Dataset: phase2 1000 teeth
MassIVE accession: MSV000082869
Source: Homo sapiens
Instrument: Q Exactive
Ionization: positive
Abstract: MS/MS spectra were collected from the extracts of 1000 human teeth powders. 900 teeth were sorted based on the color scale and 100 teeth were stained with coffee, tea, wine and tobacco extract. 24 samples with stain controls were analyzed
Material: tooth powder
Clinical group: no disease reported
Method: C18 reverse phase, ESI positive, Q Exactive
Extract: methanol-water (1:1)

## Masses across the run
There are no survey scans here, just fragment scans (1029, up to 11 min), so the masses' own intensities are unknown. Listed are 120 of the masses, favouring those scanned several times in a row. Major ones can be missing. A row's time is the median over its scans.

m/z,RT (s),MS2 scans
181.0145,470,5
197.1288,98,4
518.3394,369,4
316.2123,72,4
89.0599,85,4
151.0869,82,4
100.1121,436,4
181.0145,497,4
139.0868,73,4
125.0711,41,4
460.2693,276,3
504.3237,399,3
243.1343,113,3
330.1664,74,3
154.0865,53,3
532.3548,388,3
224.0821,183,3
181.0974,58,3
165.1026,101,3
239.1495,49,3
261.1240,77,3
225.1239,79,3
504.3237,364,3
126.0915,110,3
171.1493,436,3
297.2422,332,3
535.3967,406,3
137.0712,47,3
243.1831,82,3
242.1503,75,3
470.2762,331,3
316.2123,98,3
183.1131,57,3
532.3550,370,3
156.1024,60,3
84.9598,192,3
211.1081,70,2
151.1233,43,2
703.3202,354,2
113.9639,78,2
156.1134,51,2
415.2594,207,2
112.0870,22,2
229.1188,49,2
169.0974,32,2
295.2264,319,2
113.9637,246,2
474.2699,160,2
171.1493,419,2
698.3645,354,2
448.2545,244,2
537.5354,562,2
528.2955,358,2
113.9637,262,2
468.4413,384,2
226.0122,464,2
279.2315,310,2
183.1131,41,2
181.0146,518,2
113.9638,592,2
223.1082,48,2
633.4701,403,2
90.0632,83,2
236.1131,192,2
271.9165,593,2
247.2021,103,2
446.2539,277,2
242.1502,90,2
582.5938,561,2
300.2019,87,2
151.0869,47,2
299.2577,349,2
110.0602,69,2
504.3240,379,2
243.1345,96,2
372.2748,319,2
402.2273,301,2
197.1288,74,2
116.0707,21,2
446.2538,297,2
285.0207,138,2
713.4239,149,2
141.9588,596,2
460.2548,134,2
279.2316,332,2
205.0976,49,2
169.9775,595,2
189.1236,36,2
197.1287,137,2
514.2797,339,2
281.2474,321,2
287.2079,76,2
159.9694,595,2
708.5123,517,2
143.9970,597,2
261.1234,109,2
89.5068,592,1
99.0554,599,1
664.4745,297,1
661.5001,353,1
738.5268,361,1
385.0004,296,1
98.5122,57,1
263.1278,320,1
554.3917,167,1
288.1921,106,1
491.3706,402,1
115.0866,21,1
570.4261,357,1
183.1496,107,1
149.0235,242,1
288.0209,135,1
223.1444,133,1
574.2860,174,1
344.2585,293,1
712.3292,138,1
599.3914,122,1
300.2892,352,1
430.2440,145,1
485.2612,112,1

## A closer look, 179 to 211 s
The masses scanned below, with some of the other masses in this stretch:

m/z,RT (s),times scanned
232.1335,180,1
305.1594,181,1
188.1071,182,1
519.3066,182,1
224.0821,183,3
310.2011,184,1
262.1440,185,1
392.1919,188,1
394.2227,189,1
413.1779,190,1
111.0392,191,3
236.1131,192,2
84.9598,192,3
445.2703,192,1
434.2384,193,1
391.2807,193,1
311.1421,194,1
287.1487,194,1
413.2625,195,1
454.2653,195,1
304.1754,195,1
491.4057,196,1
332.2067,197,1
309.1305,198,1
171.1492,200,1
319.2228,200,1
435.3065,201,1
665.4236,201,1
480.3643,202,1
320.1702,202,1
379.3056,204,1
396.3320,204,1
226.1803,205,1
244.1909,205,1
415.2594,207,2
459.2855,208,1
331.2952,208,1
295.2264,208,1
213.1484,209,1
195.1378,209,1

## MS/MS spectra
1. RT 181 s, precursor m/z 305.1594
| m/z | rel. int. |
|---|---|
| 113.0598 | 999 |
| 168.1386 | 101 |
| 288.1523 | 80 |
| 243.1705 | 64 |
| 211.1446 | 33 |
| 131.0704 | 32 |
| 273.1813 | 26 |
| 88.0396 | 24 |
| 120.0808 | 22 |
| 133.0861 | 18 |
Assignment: Ion C14H25O7+, likely [M+H]+ of C14H24O7; structure open. A better scan would help confirm this.

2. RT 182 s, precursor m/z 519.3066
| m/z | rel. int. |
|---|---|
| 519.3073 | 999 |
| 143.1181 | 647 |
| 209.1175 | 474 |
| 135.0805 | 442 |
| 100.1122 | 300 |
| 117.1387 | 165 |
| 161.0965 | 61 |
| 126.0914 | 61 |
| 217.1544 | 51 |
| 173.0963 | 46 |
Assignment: Ion formula C28H43N2O7+; adduct and structure open. Class: Benzene and substituted derivatives.

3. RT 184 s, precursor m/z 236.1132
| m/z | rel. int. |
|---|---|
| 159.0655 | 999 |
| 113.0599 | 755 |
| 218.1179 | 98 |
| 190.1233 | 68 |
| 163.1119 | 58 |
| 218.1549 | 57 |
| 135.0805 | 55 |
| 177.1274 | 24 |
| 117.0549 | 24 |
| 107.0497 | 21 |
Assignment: Likely triacetin, CC(=O)OCC(COC(C)=O)OC(C)=O (C9H14O6, [M+NH4]+). A better scan would help confirm this.
Candidates for C9H14O6 [M+NH4]+, with the chance of each:
- triacetin, CC(=O)OCC(COC(C)=O)OC(C)=O, p=76%
- 1,1-diacetyloxypropan-2-yl acetate, CC(=O)OC(C)C(OC(C)=O)OC(C)=O, p=4%
- not listed, p=20%

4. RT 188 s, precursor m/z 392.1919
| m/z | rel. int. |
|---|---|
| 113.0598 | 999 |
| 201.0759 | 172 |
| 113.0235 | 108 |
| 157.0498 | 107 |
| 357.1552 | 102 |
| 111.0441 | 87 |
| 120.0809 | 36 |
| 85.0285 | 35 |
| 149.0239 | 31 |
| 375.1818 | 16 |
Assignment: Ion C17H30NO9+, likely [M+NH4]+ of C17H26O9; structure open. Class: Carboxylic acids and derivatives.

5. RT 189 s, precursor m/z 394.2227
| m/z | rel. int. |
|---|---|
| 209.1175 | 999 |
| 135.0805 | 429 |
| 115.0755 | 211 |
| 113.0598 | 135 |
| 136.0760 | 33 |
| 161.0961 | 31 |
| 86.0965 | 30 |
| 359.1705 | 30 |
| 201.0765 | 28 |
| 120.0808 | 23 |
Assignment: Tentatively Bisphenol A bis(2,3-dihydroxypropyl) ether, CC(C)(c1ccc(OCC(O)CO)cc1)c1ccc(OCC(O)CO)cc1 or a related isomer (C21H28O6, [M+NH4]+).
Candidates for C21H28O6 [M+NH4]+, with the chance of each:
- Bisphenol A bis(2,3-dihydroxypropyl) ether, CC(C)(c1ccc(OCC(O)CO)cc1)c1ccc(OCC(O)CO)cc1, p=30%
- not listed, p=70%

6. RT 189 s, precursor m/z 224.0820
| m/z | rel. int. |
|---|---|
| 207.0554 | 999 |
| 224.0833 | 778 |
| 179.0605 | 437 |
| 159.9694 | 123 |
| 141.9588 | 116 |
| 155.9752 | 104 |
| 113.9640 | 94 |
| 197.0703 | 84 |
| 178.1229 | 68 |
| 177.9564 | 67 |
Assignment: Likely phenazine-1-carboxamide, NC(=O)c1cccc2nc3ccccc3nc12 (C13H9N3O, [M+H]+). Class: Diazanaphthalenes.
Candidates for C13H9N3O [M+H]+, with the chance of each:
- phenazine-1-carboxamide, NC(=O)c1cccc2nc3ccccc3nc12, p=85%
- not listed, p=15%

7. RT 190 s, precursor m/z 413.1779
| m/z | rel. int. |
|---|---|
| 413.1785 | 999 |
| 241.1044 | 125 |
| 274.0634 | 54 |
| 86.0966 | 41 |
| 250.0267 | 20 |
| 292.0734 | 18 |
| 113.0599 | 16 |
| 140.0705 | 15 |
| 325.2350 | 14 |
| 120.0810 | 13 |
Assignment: Fragments with one fitting formula: 120.0810 C8H10N+, 86.0966 C5H12N+.

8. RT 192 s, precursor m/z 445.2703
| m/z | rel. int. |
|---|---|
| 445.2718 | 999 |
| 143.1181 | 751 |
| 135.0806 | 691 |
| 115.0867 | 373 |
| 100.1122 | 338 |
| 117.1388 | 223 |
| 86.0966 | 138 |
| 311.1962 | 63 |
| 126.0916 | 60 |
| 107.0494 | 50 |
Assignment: Ion C25H37N2O5+, likely [M+H]+ of C25H36N2O5; structure open. Class: Benzene and substituted derivatives.
Candidates for C25H36N2O5 [M+H]+, with the chance of each:
- CC(C)(c1ccc(O)cc1)c1ccc(OCC(O)COC(=O)NCCCCCCN)cc1 (in silico), p=21%
- not listed, p=79%

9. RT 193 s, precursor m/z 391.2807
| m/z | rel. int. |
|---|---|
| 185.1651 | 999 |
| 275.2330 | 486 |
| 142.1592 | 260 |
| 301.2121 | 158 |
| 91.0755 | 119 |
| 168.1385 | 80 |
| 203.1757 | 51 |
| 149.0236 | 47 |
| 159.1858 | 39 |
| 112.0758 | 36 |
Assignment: Tentative formulas, best first: C19H39N2O6+ 0.75. The first would be C19H38N2O6 as [M+H]+. Fragments with one fitting formula: 142.1592 C9H20N+, 91.0755 C4H11O2+.

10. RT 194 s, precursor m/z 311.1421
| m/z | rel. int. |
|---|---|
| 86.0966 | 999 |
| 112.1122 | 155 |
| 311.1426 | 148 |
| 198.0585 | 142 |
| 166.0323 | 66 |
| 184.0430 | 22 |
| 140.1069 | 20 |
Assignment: Tentative formulas, best first: C15H23N2O3S+ 0.88. The first would be C15H22N2O3S as [M+H]+. Fragments with one fitting formula: 112.1122 C7H14N+, 86.0966 C5H12N+.

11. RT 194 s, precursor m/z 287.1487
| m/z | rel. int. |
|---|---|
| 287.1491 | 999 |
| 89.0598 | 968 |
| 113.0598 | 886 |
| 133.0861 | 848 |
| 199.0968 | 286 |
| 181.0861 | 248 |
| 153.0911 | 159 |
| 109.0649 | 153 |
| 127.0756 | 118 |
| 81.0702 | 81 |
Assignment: Tentative formulas, best first: C14H23O6+ 0.61. The first would be C14H22O6 as [M+H]+. Fragments with one fitting formula: 127.0756 C7H11O2+, 89.0598 C4H9O2+, 81.0702 C6H9+.

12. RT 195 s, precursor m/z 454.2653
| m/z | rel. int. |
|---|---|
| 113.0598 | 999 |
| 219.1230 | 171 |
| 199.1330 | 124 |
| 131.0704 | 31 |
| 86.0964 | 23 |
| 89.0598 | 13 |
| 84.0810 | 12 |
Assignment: Ion C20H40NO10+, likely [M+NH4]+ of C20H36O10; structure open. Class: Carboxylic acids and derivatives.
Candidates for C20H36O10 [M+NH4]+, with the chance of each:
- C=C(C)C(=O)OCCOCCOCCOCCOCCOCCOCCC(=O)OC, p=24%
- C=C(C)C(=O)OCCOCCOCCOCCOCCOCCOCCOC(C)=O, p=10%
- not listed, p=66%

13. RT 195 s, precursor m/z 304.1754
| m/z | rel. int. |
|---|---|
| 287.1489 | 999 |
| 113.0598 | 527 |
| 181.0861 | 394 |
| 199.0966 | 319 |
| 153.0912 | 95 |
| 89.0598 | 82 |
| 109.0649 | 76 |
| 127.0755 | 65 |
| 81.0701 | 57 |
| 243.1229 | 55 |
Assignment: Ion formula probably C14H26NO6+.

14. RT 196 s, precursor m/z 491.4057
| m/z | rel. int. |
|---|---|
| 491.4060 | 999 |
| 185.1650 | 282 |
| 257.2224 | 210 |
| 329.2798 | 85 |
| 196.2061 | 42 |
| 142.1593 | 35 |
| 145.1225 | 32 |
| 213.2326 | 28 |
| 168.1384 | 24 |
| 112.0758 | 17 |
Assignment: Tentative formulas, best first: C26H55N2O6+ 0.87. Fragments with one fitting formula: 142.1593 C9H20N+.

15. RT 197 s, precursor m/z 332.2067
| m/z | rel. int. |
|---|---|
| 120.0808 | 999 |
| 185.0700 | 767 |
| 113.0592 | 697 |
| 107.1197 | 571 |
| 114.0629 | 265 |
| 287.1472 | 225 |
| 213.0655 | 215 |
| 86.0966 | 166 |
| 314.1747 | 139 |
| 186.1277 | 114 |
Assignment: Ion formula C16H30NO6+; adduct and structure open. A better scan would help confirm this.

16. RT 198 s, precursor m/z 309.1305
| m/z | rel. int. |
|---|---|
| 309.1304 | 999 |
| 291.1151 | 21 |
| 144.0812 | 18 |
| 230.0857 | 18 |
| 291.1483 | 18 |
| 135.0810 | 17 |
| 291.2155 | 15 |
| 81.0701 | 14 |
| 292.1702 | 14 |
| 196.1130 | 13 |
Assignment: Ion formula probably C14H22NaO6+. Another ion of the same compound would help confirm this.

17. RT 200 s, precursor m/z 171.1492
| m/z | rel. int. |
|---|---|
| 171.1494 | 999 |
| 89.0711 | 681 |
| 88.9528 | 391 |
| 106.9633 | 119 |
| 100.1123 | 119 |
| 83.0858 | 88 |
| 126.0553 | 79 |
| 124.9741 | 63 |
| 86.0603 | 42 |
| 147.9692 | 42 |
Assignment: Ion C9H19N2O+, likely [M+H]+ of C9H18N2O; structure open.
Candidates for C9H18N2O [M+H]+, with the chance of each:
- 2-amino-N-cyclohexylpropanamide, CC(N)C(=O)NC1CCCCC1, p=14%
- 1-Cyclohexyl-3-ethylurea, CCNC(=O)NC1CCCCC1, p=6%
- not listed, p=80%

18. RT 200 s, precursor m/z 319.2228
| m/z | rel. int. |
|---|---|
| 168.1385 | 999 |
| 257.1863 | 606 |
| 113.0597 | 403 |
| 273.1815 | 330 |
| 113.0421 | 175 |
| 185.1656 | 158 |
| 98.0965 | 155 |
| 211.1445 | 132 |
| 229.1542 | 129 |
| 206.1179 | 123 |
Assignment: Ion C15H31N2O5+, likely [M+H]+ of C15H30N2O5; structure open. Class: Carboxylic acids and derivatives.

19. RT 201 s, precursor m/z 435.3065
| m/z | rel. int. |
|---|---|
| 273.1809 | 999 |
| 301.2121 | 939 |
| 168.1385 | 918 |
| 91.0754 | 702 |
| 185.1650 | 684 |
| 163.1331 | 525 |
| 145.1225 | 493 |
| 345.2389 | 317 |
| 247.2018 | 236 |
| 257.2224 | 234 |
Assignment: Tentative formulas, best first: C21H43N2O7+ 0.65. Fragments with one fitting formula: 163.1331 C8H19O3+, 91.0754 C4H11O2+.

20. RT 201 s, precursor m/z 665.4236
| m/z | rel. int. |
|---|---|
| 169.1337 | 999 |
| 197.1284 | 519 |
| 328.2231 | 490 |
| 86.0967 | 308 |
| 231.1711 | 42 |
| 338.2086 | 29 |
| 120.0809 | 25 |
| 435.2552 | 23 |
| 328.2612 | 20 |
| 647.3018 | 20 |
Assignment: Ion formula C33H57N6O8+; adduct and structure open. Class: Polypeptides.

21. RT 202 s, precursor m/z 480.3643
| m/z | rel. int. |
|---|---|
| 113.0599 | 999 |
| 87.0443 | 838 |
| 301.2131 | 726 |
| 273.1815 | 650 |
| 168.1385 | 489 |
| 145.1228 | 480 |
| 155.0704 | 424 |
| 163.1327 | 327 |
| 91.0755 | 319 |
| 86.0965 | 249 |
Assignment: Fragments with one fitting formula: 163.1327 C8H19O3+, 145.1228 C8H17O2+, 91.0755 C4H11O2+, 87.0443 C4H7O2+, 86.0965 C5H12N+.

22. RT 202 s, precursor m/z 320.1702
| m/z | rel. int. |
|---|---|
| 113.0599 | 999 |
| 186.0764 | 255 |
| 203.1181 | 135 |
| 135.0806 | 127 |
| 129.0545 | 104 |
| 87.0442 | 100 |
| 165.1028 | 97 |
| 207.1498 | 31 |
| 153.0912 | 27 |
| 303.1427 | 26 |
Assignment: Ion formula C14H26NO7+; adduct and structure open.

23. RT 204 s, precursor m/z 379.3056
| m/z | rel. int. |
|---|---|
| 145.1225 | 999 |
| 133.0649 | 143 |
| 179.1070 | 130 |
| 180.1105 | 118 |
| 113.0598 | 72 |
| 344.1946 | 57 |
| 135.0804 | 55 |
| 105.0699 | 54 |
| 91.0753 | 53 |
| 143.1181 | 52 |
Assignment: [M+H]+ of C20H42O6; best candidate, uncertain: 4-[4-[4-[4-(4-hydroxybutoxy)butoxy]butoxy]butoxy]butan-1-ol, OCCCCOCCCCOCCCCOCCCCOCCCCO.
Candidates for C20H42O6 [M+H]+, with the chance of each:
- 4-[4-[4-[4-(4-hydroxybutoxy)butoxy]butoxy]butoxy]butan-1-ol, OCCCCOCCCCOCCCCOCCCCOCCCCO, p=66%
- not listed, p=34%

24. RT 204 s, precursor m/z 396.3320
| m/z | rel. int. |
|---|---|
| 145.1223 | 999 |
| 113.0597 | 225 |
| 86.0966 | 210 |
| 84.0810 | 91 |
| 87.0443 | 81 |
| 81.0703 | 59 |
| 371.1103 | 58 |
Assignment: Comes out with scan 23, and the two masses fit one molecule, C20H42O6, as [M+H]+ there and [M+NH4]+ here. Without that clue: Fragments with one fitting formula: 87.0443 C4H7O2+, 86.0966 C5H12N+, 84.0810 C5H10N+, 81.0703 C6H9+.

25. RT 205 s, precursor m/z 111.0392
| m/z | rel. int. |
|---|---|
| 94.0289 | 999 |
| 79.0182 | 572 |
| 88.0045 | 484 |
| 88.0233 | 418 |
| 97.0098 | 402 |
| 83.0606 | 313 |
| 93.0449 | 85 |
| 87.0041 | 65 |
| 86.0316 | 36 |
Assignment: Unknown.

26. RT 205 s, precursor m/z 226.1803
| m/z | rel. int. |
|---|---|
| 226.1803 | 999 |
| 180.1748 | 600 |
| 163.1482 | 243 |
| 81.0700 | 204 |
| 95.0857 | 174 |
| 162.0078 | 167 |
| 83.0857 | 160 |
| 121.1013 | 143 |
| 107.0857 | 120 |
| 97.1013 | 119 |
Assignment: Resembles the [M+H-H2O]+ spectrum of Brassylic acid (O=C(O)CCCCCCCCCCCC(=O)O, m/z 227.1642); the precursor differs by +HN -O. Ion formula C13H24NO2+. The formula is firmer than the structure.

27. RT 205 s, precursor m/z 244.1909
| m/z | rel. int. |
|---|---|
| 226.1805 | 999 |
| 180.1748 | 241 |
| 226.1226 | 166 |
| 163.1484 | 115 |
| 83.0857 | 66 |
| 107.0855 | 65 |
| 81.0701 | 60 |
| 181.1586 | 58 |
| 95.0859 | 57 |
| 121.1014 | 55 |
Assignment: Ion C13H26NO3+, likely [M+H]+ of C13H25NO3; structure open. Class: Fatty Acyls.
Candidates for C13H25NO3 [M+H]+, with the chance of each:
- 13-amino-13-oxotridecanoic acid, NC(=O)CCCCCCCCCCCC(=O)O (in silico), p=21%
- not listed, p=79%

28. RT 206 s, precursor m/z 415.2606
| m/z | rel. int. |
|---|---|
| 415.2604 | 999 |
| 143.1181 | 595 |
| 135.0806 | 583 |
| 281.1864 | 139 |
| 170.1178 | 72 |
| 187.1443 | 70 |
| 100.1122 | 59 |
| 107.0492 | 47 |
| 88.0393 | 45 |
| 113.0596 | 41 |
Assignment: Ion C24H35N2O4+, likely [M+H]+ of C24H34N2O4; structure open. Class: Benzene and substituted derivatives.
Candidates for C24H34N2O4 [M+H]+, with the chance of each:
- CC(C)(c1ccc(O)cc1)c1ccc(OCCOC(=O)NCCCCCCN)cc1 (in silico), p=18%
- not listed, p=82%

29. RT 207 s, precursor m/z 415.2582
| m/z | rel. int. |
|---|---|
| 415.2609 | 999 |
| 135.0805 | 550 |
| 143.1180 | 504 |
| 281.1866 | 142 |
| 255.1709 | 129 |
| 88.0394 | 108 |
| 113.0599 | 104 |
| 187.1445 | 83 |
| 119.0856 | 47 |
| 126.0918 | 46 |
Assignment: Ion C24H35N2O4+, likely [M+H]+ of C24H34N2O4; structure open. Class: Benzene and substituted derivatives.
Candidates for C24H34N2O4 [M+H]+, with the chance of each:
- CC(C)(c1ccc(O)cc1)c1ccc(OCCOC(=O)NCCCCCCN)cc1 (in silico), p=18%
- not listed, p=82%

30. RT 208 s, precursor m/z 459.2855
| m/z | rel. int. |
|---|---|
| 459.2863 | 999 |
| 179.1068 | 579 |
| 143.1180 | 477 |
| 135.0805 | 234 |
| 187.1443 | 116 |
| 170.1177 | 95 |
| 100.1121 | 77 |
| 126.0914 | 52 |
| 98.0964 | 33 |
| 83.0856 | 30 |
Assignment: Ion C26H39N2O5+, likely [M+H]+ of C26H38N2O5; structure open. Class: Benzene and substituted derivatives.
Candidates for C26H38N2O5 [M+H]+, with the chance of each:
- CC(C)(c1ccc(OCCO)cc1)c1ccc(OCCOC(=O)NCCCCCCN)cc1 (in silico), p=20%
- not listed, p=80%

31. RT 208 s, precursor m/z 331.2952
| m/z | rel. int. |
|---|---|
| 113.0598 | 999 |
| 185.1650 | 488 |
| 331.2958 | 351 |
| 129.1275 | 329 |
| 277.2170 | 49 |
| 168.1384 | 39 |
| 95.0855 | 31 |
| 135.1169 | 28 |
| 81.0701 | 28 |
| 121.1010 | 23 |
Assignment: Ion formula probably C18H39N2O3+. Another ion of the same compound would help confirm this.

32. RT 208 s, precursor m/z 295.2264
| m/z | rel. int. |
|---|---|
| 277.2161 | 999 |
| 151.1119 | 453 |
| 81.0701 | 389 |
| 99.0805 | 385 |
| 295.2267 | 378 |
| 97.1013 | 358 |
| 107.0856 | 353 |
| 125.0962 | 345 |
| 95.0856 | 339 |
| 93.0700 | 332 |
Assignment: Ion formula C18H31O3+; adduct and structure open.

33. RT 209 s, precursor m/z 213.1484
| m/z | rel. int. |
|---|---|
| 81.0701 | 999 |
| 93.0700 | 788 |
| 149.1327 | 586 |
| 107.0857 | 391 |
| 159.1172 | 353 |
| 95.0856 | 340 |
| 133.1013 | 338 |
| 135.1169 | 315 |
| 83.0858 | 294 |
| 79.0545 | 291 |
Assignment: Ion formula C12H21O3+; adduct and structure open.

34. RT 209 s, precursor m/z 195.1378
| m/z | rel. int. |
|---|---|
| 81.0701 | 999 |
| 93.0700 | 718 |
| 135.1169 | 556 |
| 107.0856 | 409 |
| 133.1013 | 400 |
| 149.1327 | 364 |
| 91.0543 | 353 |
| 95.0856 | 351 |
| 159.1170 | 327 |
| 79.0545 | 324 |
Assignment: Ion formula C12H19O2+; adduct and structure open.

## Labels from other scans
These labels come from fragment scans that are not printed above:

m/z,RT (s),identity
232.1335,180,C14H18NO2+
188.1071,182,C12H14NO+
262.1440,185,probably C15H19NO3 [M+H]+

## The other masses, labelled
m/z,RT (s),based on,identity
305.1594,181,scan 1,probably C14H24O7 [M+H]+
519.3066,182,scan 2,C28H43N2O7+
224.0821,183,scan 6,"likely phenazine-1-carboxamide, C13H9N3O [M+H]+"
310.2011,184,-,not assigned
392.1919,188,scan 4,probably C17H26O9 [M+NH4]+
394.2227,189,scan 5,"tentatively Bisphenol A bis(2,3-dihydroxypropyl) ether or an isomer, C21H28O6 [M+NH4]+, usually a lab contaminant"
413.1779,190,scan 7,not assigned
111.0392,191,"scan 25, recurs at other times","not assigned (perhaps background, or a peak's tail)"
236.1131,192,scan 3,"likely triacetin, C9H14O6 [M+NH4]+"
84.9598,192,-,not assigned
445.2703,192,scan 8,probably C25H36N2O5 [M+H]+
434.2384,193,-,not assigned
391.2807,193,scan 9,not assigned
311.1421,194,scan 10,not assigned
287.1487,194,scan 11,not assigned
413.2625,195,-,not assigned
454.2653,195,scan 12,probably C20H36O10 [M+NH4]+
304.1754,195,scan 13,tentatively C14H26NO6+
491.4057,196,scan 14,not assigned
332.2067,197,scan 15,probably C16H30NO6+
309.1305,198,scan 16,tentatively C14H22NaO6+
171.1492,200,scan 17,probably C9H18N2O [M+H]+
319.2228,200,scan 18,probably C15H30N2O5 [M+H]+
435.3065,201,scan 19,not assigned
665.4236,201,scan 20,C33H57N6O8+
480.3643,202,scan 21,not assigned
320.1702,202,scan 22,C14H26NO7+
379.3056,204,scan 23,"tentatively 4-[4-[4-[4-(4-hydroxybutoxy)butoxy]butoxy]butoxy]butan-1-ol, C20H42O6 [M+H]+"
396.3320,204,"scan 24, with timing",probably [M+NH4]+ of the molecule that gives 379.3056 (C20H42O6)
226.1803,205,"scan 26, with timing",probably [M+H-H2O]+ of the molecule that gives 244.1909 (C13H25NO3)
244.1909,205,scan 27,probably C13H25NO3 [M+H]+
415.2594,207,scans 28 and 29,probably C24H34N2O4 [M+H]+
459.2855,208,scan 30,probably C26H38N2O5 [M+H]+
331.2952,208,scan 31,tentatively C18H39N2O3+
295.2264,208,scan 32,C18H31O3+
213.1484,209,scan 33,C12H21O3+
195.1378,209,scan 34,C12H19O2+

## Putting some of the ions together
- At 204 s, 2 masses probably come from one molecule, tentatively 4-[4-[4-[4-(4-hydroxybutoxy)butoxy]butoxy]butoxy]butan-1-ol (C20H42O6): 379.3056 [M+H]+ and 396.3320 [M+NH4]+.
- At 205 s, 2 masses probably come from one molecule, C13H25NO3: 244.1909 [M+H]+ and 226.1803 [M+H-H2O]+.